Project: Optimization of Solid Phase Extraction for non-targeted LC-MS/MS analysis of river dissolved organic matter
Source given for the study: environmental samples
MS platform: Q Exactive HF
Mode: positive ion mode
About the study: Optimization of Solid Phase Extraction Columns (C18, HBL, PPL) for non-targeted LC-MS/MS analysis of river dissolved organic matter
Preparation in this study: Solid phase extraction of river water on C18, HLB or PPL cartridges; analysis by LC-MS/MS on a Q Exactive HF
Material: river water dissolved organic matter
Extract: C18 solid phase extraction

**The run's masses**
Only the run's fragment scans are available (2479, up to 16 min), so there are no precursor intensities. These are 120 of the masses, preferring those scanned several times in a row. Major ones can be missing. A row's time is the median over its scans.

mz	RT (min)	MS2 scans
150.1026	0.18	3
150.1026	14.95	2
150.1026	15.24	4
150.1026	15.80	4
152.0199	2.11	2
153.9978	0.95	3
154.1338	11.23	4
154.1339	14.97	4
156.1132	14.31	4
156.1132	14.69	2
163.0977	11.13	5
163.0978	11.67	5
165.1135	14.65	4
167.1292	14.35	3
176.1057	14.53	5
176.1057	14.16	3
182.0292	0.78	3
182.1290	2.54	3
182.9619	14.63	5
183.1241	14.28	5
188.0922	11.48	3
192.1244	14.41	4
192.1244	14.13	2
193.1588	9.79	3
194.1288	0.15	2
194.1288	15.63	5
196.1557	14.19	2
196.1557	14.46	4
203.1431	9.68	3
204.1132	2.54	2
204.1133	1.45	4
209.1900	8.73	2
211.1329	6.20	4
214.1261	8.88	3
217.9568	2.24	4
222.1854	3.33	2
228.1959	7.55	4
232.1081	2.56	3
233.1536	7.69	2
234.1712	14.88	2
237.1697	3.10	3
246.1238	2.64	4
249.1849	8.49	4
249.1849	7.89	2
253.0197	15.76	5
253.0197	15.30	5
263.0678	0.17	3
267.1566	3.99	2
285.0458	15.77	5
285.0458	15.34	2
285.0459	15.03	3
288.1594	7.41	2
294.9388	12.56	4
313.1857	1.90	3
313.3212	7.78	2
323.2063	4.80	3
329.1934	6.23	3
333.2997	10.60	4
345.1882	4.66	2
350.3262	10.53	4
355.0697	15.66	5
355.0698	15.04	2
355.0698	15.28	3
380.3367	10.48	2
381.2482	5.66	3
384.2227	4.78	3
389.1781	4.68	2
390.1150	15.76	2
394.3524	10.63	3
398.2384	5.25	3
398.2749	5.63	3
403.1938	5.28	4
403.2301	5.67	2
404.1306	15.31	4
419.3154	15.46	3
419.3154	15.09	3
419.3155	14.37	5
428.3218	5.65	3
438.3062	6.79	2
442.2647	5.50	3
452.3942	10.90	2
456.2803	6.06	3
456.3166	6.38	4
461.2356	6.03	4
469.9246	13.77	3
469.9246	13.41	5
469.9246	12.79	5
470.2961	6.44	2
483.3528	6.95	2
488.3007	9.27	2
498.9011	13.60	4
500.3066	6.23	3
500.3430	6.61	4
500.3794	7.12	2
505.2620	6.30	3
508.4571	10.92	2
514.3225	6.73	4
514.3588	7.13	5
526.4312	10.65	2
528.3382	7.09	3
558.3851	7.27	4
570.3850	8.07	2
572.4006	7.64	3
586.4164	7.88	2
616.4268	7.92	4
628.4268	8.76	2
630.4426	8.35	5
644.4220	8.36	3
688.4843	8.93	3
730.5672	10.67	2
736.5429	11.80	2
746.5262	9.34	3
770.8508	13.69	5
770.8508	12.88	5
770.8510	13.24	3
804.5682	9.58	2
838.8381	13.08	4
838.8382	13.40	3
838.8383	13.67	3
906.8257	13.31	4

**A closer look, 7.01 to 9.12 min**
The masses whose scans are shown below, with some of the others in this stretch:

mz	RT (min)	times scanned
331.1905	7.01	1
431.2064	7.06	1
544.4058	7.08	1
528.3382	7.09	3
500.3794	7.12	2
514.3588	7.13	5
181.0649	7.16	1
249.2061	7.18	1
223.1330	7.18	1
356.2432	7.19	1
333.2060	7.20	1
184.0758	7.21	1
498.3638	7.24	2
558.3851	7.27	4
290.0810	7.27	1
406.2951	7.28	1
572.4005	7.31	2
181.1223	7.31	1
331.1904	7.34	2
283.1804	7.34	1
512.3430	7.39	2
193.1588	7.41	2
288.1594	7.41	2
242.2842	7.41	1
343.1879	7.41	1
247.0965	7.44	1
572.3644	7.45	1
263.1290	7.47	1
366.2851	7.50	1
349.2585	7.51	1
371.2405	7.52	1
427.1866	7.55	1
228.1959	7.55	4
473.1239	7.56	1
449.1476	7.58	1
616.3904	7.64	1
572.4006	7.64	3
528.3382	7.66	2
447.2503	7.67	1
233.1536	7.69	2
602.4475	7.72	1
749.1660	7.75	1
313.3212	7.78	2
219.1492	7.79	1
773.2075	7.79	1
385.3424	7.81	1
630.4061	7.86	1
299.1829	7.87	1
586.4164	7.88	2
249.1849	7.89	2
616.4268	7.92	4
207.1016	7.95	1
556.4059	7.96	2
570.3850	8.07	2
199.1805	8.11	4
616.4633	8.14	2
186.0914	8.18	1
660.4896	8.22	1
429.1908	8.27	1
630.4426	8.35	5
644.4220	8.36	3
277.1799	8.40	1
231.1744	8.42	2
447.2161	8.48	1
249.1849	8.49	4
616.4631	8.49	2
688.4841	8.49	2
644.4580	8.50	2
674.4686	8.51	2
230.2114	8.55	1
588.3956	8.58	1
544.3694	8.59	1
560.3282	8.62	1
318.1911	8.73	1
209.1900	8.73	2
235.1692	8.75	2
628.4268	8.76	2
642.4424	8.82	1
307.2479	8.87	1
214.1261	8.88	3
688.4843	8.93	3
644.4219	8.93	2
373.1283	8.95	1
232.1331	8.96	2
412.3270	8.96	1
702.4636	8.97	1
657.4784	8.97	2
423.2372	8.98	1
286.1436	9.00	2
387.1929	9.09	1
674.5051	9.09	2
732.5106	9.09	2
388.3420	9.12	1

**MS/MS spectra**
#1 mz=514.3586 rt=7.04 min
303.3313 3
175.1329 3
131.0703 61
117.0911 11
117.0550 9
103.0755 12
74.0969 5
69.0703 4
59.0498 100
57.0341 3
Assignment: Ion C24H52NO10+, likely [M+NH4]+ of C24H48O10; structure open.
Assigned peaks:
- 131.0703 C6H11O3+
- 117.0911 C6H13O2+
- 117.0550 C5H9O3+
- 103.0755 C5H11O2+
- 59.0498 C3H7O+
Ranked candidates for C24H48O10 [M+NH4]+:
- 16% CC(O)COC(C)COC(C)COC(C)COC(C)COC(C)COC(C)COC(C)C(=O)O (in silico)
- 8% CC(O)COC(C)COC(C)COC(C)C(=O)OC(C)COC(C)COC(C)COC(C)CO
- 4% CC(O)COC(C)COC(C)COC(C)COC(C)COC(C)COC(C)COCCC(=O)O
- 72% not listed

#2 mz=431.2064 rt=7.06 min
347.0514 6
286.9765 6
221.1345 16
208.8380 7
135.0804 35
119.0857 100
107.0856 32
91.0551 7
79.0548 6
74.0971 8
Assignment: Ion formula C24H31O7+; adduct and structure open.
Assigned peaks:
- 135.0804 C9H11O+
- 119.0857 C9H11+
- 107.0856 C8H11+
- 91.0551 C7H7+
- 79.0548 C6H7+

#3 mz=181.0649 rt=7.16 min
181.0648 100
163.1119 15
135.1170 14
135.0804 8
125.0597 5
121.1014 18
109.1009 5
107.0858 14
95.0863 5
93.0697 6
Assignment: Best ion formula, uncertain: C13H9O+. This spectrum alone may not be enough to confirm it.

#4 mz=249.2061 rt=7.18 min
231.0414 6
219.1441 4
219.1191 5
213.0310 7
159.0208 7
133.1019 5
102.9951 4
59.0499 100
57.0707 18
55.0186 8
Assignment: Ion C13H29O4+, likely [M+H]+ of C13H28O4; structure open. Class: Organooxygen compounds.
Assigned peaks:
- 133.1019 C10H13+
- 59.0499 C3H7O+
- 57.0707 C4H9+
- 55.0186 C3H3O+

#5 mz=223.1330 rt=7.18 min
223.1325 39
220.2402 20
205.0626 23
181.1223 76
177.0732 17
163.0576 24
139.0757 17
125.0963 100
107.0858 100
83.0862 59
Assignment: Ion formula C13H19O3+; adduct and structure open.
Assigned peaks:
- 223.1325 C13H19O3+ precursor
- 181.1223 C11H17O2+ loss of C2H2O
- 139.0757 C8H11O2+ loss of C5H8O
- 125.0963 C8H13O+ loss of C5H6O2
- 107.0858 C8H11+
- 83.0862 C6H11+

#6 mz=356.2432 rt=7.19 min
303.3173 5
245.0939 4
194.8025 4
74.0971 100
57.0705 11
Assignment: Ion formula C19H34NO5+; adduct and structure open.
Assigned peaks:
- 74.0971 C4H12N+
- 57.0705 C4H9+

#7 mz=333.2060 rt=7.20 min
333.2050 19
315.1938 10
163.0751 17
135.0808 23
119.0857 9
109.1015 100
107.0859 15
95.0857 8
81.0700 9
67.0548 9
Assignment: Ion formula C20H29O4+; adduct and structure open.
Assigned peaks:
- 333.2050 C20H29O4+ precursor
- 163.0751 C10H11O2+
- 135.0808 C9H11O+
- 119.0857 C9H11+
- 109.1015 C8H13+
- 107.0859 C8H11+
- 95.0857 C7H11+
- 81.0700 C6H9+
- 67.0548 C5H7+

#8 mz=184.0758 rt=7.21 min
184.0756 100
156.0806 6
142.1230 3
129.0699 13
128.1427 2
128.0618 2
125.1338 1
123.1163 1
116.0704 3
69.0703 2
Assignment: Ion formula C12H10NO+; adduct and structure open.
Assigned peaks:
- 184.0756 C12H10NO+ precursor
- 156.0806 C11H10N+ loss of CO
- 129.0699 C10H9+ loss of C2HNO
- 128.0618 C10H8+•

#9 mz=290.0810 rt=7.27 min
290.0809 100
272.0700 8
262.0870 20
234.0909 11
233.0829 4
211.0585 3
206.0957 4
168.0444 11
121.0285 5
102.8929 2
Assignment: Ion C18H12NO3+, likely [M+H]+ of C18H11NO3; structure open.
Assigned peaks:
- 290.0809 C18H12NO3+ precursor
- 272.0700 C18H10NO2+ loss of H2O
- 262.0870 C17H12NO2+ loss of CO
- 234.0909 C16H12NO+ loss of C2O2
- 233.0829 C16H11NO+•
- 206.0957 C15H12N+ loss of C3O3
- 168.0444 C11H6NO+
- 121.0285 C7H5O2+

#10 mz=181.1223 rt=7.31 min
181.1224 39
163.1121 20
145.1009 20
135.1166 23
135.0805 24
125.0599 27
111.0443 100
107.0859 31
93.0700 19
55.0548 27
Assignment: Ion C11H17O2+, likely [M+H]+ of C11H16O2; structure open.
Assigned peaks:
- 181.1224 C11H17O2+ precursor
- 163.1121 C11H15O+ loss of H2O
- 145.1009 C11H13+ loss of 2 H2O
- 135.1166 C10H15+ loss of CH2O2
- 135.0805 C9H11O+ loss of C2H6O
- 125.0599 C7H9O2+ loss of C4H8
- 111.0443 C6H7O2+ loss of C5H10
- 107.0859 C8H11+ loss of C3H6O2
- 93.0700 C7H9+ loss of C4H8O2
- 55.0548 C4H7+

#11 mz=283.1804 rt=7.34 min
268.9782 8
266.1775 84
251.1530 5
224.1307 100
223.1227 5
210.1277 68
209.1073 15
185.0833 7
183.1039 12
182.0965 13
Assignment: Ion C18H23N2O+, likely [M+H]+ of C18H22N2O; structure open.
Assigned peaks:
- 266.1775 C18H22N2+•
- 224.1307 C15H16N2+•
- 223.1227 C15H15N2+ loss of C3H8O
- 210.1277 C15H16N+ loss of C3H7NO
- 209.1073 C14H13N2+ loss of C4H10O
- 183.1039 C13H13N+•
- 182.0965 C13H12N+
Ranked candidates for C18H22N2O [M+H]+:
- 14% C=C1c2[nH]c3ccccc3c2C2C(CC)C1CC[N+]2(C)[O-]
- 86% not listed

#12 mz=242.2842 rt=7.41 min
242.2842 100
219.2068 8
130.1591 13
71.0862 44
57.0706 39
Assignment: Ion formula C16H36N+; adduct and structure open. Class: Organonitrogen compounds.
Assigned peaks:
- 242.2842 C16H36N+ precursor
- 130.1591 C8H20N+
- 71.0862 C5H11+
- 57.0706 C4H9+

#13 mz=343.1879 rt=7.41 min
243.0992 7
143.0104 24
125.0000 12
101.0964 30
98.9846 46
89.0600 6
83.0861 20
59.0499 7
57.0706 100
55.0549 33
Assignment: Ion C14H32O7P+, likely [M+H]+ of C14H31O7P; structure open. Class: Organic phosphoric acids and derivatives.
Assigned peaks:
- 243.0992 C8H20O6P+
- 143.0104 C2H8O5P+
- 125.0000 C2H6O4P+
- 101.0964 C6H13O+
- 98.9846 H4O4P+
- 89.0600 C4H9O2+
- 83.0861 C6H11+
- 59.0499 C3H7O+
- 57.0706 C4H9+
- 55.0549 C4H7+

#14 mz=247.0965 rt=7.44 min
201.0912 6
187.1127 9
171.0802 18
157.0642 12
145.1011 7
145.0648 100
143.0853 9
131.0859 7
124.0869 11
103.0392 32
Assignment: Ion C14H15O4+, likely [M+H]+ of C14H14O4; structure open.
Assigned peaks:
- 201.0912 C13H13O2+ loss of CH2O2
- 171.0802 C12H11O+ loss of C2H4O3
- 157.0642 C11H9O+ loss of C3H6O3
- 145.1011 C11H13+
- 145.0648 C10H9O+
- 143.0853 C11H11+
- 131.0859 C10H11+
- 103.0392 C4H7O3+
Ranked candidates for C14H14O4 [M+H]+:
- 29% 2-(2-naphthalen-2-yloxyethoxy)acetic acid, O=C(O)COCCOc1ccc2ccccc2c1
- 4% O=C(CO)OCCOc1ccc2ccccc2c1 (in silico)
- 67% not listed

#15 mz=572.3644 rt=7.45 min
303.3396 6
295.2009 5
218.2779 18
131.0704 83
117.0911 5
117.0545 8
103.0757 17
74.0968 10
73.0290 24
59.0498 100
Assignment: Ion C26H54NO12+, likely [M+NH4]+ of C26H50O12; structure open.
Assigned peaks:
- 131.0704 C6H11O3+
- 117.0911 C6H13O2+
- 117.0545 C5H9O3+
- 103.0757 C5H11O2+
- 73.0290 C3H5O2+
- 59.0498 C3H7O+

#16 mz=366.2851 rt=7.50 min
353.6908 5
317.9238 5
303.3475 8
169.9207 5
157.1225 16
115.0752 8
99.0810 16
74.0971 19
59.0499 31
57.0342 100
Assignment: Ion C18H40NO6+, likely [M+NH4]+ of C18H36O6; structure open.
Assigned peaks:
- 157.1225 C9H17O2+
- 115.0752 C6H11O2+
- 99.0810 C6H11O+
- 59.0499 C3H7O+
- 57.0342 C3H5O+
Ranked candidates for C18H36O6 [M+NH4]+:
- 36% C=CCOCC(C)OCC(C)OCC(C)OCC(C)OCC(C)O
- 12% C=CCOC(C)COC(C)COC(C)COC(C)COC(C)CO
- 6% CC1COC(C)COC(C)COC(C)COC(C)COC(C)CO1
- 46% not listed

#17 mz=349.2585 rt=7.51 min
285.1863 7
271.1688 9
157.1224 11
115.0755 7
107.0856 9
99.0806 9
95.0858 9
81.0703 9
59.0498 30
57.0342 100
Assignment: Appears at about the same time as scan 16, and the two masses fit one molecule, C18H36O6, as [M+NH4]+ there and [M+H]+ here. So this ion is probably C18H37O6+.
Assigned peaks:
- 157.1224 C9H17O2+
- 115.0755 C6H11O2+
- 107.0856 C8H11+
- 99.0806 C6H11O+
- 95.0858 C7H11+
- 81.0703 C6H9+
- 59.0498 C3H7O+
- 57.0342 C3H5O+

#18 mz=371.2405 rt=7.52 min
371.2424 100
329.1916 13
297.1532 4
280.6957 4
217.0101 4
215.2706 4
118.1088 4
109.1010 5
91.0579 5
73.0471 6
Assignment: Elutes with scan 16, and together they fit one molecule, C18H36O6, as [M+NH4]+ there and [M+Na]+ here. That would make the ion C18H36NaO6+.

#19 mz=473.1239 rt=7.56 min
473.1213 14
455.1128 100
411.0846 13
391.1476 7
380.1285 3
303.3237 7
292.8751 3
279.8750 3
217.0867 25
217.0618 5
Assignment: Mass differences fit H2O to 455.1128. No confident formula. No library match.

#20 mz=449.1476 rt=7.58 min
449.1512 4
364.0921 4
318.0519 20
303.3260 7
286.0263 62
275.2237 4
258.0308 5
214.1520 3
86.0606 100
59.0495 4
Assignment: Ion C22H26ClN2O6+, likely [M+H]+ of C22H25ClN2O6; structure open.
Assigned peaks:
- 449.1512 C22H26ClN2O6+ precursor
- 286.0263 C15H9ClNO3+
- 86.0606 C4H8NO+
- 59.0495 C3H7O+
Ranked candidates for C22H25ClN2O6 [M+H]+:
- 20% CCOC(=O)c1c(COCCNC(C)=O)nc(C)c(C(=O)OC)c1-c1ccccc1Cl (in silico)
- 80% not listed

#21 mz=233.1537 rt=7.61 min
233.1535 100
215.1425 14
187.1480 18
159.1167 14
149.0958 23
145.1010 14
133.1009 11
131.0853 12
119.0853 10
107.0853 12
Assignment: Ion formula C15H21O2+; adduct and structure open.
Assigned peaks:
- 233.1535 C15H21O2+ precursor
- 215.1425 C15H19O+ loss of H2O
- 187.1480 C14H19+ loss of CH2O2
- 159.1167 C12H15+ loss of C3H6O2
- 149.0958 C10H13O+ loss of C5H8O
- 145.1010 C11H13+ loss of C4H8O2
- 133.1009 C10H13+
- 131.0853 C10H11+
- 119.0853 C9H11+
- 107.0853 C8H11+
Ranked candidates for C15H20O2 [M+H]+:
- 14% Isovelleral, CC1(C)CC2C=C(C=O)C3(C=O)CC3(C)C2C1
- 86% not listed

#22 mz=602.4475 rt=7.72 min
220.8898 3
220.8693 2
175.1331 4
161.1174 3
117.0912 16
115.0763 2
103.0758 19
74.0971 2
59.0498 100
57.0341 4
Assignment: Ion C29H64NO11+, likely [M+NH4]+ of C29H60O11; structure open.
Assigned peaks:
- 117.0912 C6H13O2+
- 103.0758 C5H11O2+
- 59.0498 C3H7O+
- 57.0341 C3H5O+
Ranked candidates for C29H60O11 [M+NH4]+:
- 13% CC(O)COC(C)COC(C)COC(C)COC(C)COC(C)COC(C)COC(C)COC(C)COCCO (in silico)
- 9% CC(CO)OCC(C)OCC(C)OCC(C)OCC(C)OCC(C)OCC(C)OCC(C)OCC(C)OCCO (in silico)
- 4% CCOCC(O)COC(C)COC(C)COC(C)COC(C)COC(C)COC(C)COC(C)COC(C)CO
- 74% not listed

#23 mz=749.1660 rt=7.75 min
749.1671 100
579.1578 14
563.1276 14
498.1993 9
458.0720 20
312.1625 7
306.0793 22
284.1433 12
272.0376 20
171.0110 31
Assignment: [M]+ of C37H37N2O9S3. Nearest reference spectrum Acid Blue 9, [N+](CC)(Cc1cccc(S(=O)(=O)O)c1)=C1C=CC(=C(c2ccc(N(CC)Cc3cccc(S(=O)(=O)O)c3)cc2)c2ccccc2S(=O)(=O)O)C=C1; the fit is partial, so an isomer is as likely.
Assigned peaks:
- 749.1671 C37H37N2O9S3+ precursor
- 498.1993 C30H30N2O3S+•
- 284.1433 C21H18N+
- 272.0376 C14H10NO3S+
- 171.0110 C7H7O3S+

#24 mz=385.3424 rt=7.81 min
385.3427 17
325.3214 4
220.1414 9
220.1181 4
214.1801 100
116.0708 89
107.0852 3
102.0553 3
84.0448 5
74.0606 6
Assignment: Ion C22H45N2O3+, likely [M+H]+ of C22H44N2O3; structure open.
Assigned peaks:
- 385.3427 C22H45N2O3+ precursor
- 325.3214 C20H41N2O+ loss of C2H4O2
- 214.1801 C12H24NO2+
- 116.0708 C5H10NO2+
- 84.0448 C4H6NO+
- 74.0606 C3H8NO+

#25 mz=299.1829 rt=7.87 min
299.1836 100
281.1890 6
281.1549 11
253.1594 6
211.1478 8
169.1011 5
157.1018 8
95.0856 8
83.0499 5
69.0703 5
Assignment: Ion formula C14H28NaO5+; adduct and structure open. This ion alone may not settle the call.

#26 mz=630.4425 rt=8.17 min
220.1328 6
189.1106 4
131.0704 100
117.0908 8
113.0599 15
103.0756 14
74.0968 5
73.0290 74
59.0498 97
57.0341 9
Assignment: Ion C30H64NO12+, likely [M+NH4]+ of C30H60O12; structure open.
Assigned peaks:
- 220.1328 C13H18NO2+
- 131.0704 C6H11O3+
- 117.0908 C6H13O2+
- 113.0599 C6H9O2+
- 103.0756 C5H11O2+
- 73.0290 C3H5O2+
- 59.0498 C3H7O+
- 57.0341 C3H5O+
Ranked candidates for C30H60O12 [M+NH4]+:
- 11% CC(O)COC(C)COC(C)COC(C)COC(C)COC(C)COC(C)COC(C)COC(C)COC(C)C(=O)O (in silico)
- 4% CC(O)COC(C)COC(C)COC(C)COC(C)COC(C)COC(C)COC(C)COC(C)COCCC(=O)O
- 85% not listed

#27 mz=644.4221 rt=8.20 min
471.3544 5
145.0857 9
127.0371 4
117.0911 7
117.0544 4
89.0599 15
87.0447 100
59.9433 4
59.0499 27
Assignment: Ion C30H62NO13+, likely [M+NH4]+ of C30H58O13; structure open.
Assigned peaks:
- 145.0857 C7H13O3+
- 117.0911 C6H13O2+
- 117.0544 C5H9O3+
- 89.0599 C4H9O2+
- 87.0447 C4H7O2+
- 59.0499 C3H7O+

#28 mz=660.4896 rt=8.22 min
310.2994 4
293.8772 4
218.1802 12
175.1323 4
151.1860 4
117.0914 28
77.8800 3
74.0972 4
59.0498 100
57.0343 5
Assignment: Best ion formula, uncertain: C32H70NO12+.
Assigned peaks:
- 175.1323 C9H19O3+
- 117.0914 C6H13O2+
- 59.0498 C3H7O+
- 57.0343 C3H5O+
Ranked candidates for C32H66O12 [M+NH4]+:
- 10% CC(O)COC(C)COC(C)COC(C)COC(C)COC(C)COC(C)COC(C)COC(C)COC(C)COCCO (in silico)
- 8% CCOCC(O)COC(C)COC(C)COC(C)COC(C)COC(C)COC(C)COC(C)COC(C)COC(C)CO
- 4% CC(CO)OCC(C)OCC(C)OCC(C)OCC(C)OCC(C)OCC(C)OCC(C)OCC(C)OCC(C)OCCO (in silico)
- 78% not listed

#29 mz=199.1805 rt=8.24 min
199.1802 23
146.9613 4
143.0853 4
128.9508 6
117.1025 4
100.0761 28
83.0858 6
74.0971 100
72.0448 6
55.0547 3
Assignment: Ion C11H23N2O+, likely [M+H]+ of C11H22N2O; structure open.
Assigned peaks:
- 199.1802 C11H23N2O+ precursor
- 117.1025 C5H13N2O+ loss of C6H10
- 100.0761 C5H10NO+ loss of C6H13N
- 83.0858 C6H11+
- 74.0971 C4H12N+
- 72.0448 C3H6NO+
Ranked candidates for C11H22N2O [M+H]+:
- 20% 3-cyclohexyl-1,1-diethylurea, CCN(CC)C(=O)NC1CCCCC1
- 80% not listed

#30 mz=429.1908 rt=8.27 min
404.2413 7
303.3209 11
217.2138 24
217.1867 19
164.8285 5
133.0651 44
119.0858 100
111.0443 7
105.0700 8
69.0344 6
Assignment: Best ion formula, uncertain: C24H29O7+.
Assigned peaks:
- 133.0651 C9H9O+
- 119.0858 C9H11+
- 111.0443 C6H7O2+
- 105.0700 C8H9+
- 69.0344 C4H5O+

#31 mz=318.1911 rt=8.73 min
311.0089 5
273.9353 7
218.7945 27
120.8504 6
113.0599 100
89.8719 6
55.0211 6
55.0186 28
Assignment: Best ion formula, uncertain: C15H28NO6+.
Assigned peaks:
- 113.0599 C6H9O2+
- 55.0186 C3H3O+

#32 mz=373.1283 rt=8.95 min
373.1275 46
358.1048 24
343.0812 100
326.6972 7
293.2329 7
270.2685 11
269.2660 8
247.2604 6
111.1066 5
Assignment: Ion C20H21O7+, likely [M+H]+ of C20H20O7; structure open.
Assigned peaks:
- 373.1275 C20H21O7+ precursor
- 358.1048 C19H18O7+•
- 343.0812 C18H15O7+ loss of C2H6

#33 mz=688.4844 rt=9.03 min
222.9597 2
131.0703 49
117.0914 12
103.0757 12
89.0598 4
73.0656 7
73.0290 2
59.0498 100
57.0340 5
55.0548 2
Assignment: Ion C33H70NO13+, likely [M+NH4]+ of C33H66O13; structure open.
Assigned peaks:
- 131.0703 C6H11O3+
- 117.0914 C6H13O2+
- 103.0757 C5H11O2+
- 89.0598 C4H9O2+
- 73.0656 C4H9O+
- 59.0498 C3H7O+
- 57.0340 C3H5O+
Ranked candidates for C33H66O13 [M+NH4]+:
- 10% CC(O)COC(C)COC(C)COC(C)COC(C)COC(C)COC(C)COC(C)COC(C)COC(C)COC(C)C(=O)O (in silico)
- 8% CC(O)COC(C)COC(C)COC(C)COC(C)COC(C)COC(C)COC(C)COC(C)COC(C)COCCC(=O)O
- 82% not listed

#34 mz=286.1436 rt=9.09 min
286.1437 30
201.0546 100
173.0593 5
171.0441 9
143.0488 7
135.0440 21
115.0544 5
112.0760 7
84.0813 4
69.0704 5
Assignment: [M+H]+ of Piperine (C17H19NO3); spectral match. O=C(C=CC=Cc1ccc2c(c1)OCO2)N1CCCCC1.
Assigned peaks:
- 286.1437 C17H20NO3+ precursor
- 201.0546 C12H9O3+ (*C(=O)C=CC=Cc1ccc2c(c1)OCO2)
- 173.0593 C11H9O2+ (*C=CC=Cc1ccc2c(c1)OCO2)
- 171.0441 C11H7O2+
- 143.0488 C10H7O+
- 135.0440 C8H7O2+
- 115.0544 C9H7+
- 112.0760 C6H10NO+ (*C(=O)N1CCCCC1)
- 84.0813 C5H10N+ tetrahydropyridinium (piperidine type)
- 69.0704 C5H9+

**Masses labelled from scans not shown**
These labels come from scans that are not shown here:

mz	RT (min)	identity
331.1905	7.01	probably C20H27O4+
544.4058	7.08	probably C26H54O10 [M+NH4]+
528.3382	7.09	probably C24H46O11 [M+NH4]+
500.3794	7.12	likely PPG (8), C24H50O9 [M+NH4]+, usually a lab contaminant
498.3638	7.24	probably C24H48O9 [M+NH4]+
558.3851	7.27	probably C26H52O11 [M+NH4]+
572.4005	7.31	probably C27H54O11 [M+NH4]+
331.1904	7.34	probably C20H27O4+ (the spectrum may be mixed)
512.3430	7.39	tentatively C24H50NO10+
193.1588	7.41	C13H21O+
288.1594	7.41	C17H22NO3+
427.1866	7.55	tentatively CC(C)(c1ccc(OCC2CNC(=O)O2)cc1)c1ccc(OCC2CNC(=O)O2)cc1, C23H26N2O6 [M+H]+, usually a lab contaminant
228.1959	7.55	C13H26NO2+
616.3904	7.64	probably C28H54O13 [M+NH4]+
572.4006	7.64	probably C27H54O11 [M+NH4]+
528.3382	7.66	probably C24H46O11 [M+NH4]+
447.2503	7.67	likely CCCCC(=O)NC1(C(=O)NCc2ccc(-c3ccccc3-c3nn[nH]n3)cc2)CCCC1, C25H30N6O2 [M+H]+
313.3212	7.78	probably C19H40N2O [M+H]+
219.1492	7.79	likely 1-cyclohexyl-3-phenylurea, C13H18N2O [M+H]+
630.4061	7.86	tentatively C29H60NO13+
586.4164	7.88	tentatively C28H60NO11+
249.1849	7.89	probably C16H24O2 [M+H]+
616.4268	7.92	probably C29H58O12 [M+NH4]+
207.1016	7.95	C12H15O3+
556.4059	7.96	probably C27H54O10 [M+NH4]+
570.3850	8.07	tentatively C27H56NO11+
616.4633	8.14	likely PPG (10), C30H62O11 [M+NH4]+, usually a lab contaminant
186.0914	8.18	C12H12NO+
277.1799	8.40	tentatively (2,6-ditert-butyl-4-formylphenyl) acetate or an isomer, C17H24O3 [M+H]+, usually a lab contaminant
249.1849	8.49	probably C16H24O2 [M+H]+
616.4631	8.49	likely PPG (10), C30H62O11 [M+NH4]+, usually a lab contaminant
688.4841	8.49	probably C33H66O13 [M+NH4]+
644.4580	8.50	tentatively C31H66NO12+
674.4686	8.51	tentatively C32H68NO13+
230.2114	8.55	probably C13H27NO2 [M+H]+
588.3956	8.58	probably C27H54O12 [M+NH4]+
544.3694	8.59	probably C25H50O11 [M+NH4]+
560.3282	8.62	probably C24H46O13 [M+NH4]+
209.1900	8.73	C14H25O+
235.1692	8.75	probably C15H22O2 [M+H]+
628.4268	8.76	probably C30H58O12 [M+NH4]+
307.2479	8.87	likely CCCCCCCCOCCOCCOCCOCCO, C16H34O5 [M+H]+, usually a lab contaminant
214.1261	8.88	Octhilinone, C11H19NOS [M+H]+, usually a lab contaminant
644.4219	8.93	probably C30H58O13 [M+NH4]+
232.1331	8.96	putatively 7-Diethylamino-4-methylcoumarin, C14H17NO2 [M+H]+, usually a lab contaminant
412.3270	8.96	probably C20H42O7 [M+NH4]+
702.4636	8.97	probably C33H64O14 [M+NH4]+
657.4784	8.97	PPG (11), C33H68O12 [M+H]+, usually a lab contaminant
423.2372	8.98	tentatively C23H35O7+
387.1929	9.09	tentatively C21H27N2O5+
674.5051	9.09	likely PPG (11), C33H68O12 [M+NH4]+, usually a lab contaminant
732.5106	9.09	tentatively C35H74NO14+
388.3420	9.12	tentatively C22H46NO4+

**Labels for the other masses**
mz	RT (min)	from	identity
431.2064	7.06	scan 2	C24H31O7+
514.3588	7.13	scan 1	probably C24H48O10 [M+NH4]+
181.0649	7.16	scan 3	tentatively C13H9O+
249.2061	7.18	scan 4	probably C13H28O4 [M+H]+
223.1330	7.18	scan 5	C13H19O3+
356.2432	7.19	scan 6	C19H34NO5+
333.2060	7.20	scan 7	C20H29O4+
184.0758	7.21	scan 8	C12H10NO+
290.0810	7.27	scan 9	probably C18H11NO3 [M+H]+
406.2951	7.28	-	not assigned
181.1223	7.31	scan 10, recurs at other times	probably C11H16O2 [M+H]+ (perhaps background, or a peak's tail)
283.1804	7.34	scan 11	probably C18H22N2O [M+H]+
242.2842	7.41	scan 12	C16H36N+
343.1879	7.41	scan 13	probably C14H31O7P [M+H]+
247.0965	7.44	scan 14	probably C14H14O4 [M+H]+
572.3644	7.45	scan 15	probably C26H50O12 [M+NH4]+
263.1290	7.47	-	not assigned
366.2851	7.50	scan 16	probably C18H36O6 [M+NH4]+
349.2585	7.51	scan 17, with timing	probably [M+H]+ of the molecule that gives 366.2851 (C18H36O6)
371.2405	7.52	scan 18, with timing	probably [M+Na]+ of the molecule that gives 366.2851 (C18H36O6)
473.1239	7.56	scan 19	not assigned
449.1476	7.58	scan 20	probably C22H25ClN2O6 [M+H]+
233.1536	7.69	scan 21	C15H21O2+
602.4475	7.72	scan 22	probably C29H60O11 [M+NH4]+
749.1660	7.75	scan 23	tentatively Acid Blue 9 or an isomer, C37H37N2O9S3 [M]+, usually a lab contaminant
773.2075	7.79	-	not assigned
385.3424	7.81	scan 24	probably C22H44N2O3 [M+H]+
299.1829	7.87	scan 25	probably C14H28NaO5+
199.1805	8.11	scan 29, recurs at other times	probably C11H22N2O [M+H]+ (perhaps background, or a peak's tail)
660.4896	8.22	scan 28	tentatively C32H70NO12+
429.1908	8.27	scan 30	tentatively C24H29O7+
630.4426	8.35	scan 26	probably C30H60O12 [M+NH4]+
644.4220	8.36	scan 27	probably C30H58O13 [M+NH4]+
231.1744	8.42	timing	probably [M+H-H2O]+ of the molecule that gives 249.1849 (C16H24O2)
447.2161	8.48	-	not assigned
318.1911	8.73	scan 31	tentatively C15H28NO6+
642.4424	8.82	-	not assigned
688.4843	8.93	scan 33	probably C33H66O13 [M+NH4]+
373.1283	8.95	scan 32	probably C20H20O7 [M+H]+
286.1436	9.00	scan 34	putatively Piperine, C17H19NO3 [M+H]+

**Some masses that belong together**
- At 7.50 min, 3 masses probably come from one molecule, C18H36O6: 366.2851 [M+NH4]+, 349.2585 [M+H]+ and 371.2405 [M+Na]+.
- At 8.49 min, 2 masses probably come from one molecule, C16H24O2: 249.1849 [M+H]+ and 231.1744 [M+H-H2O]+.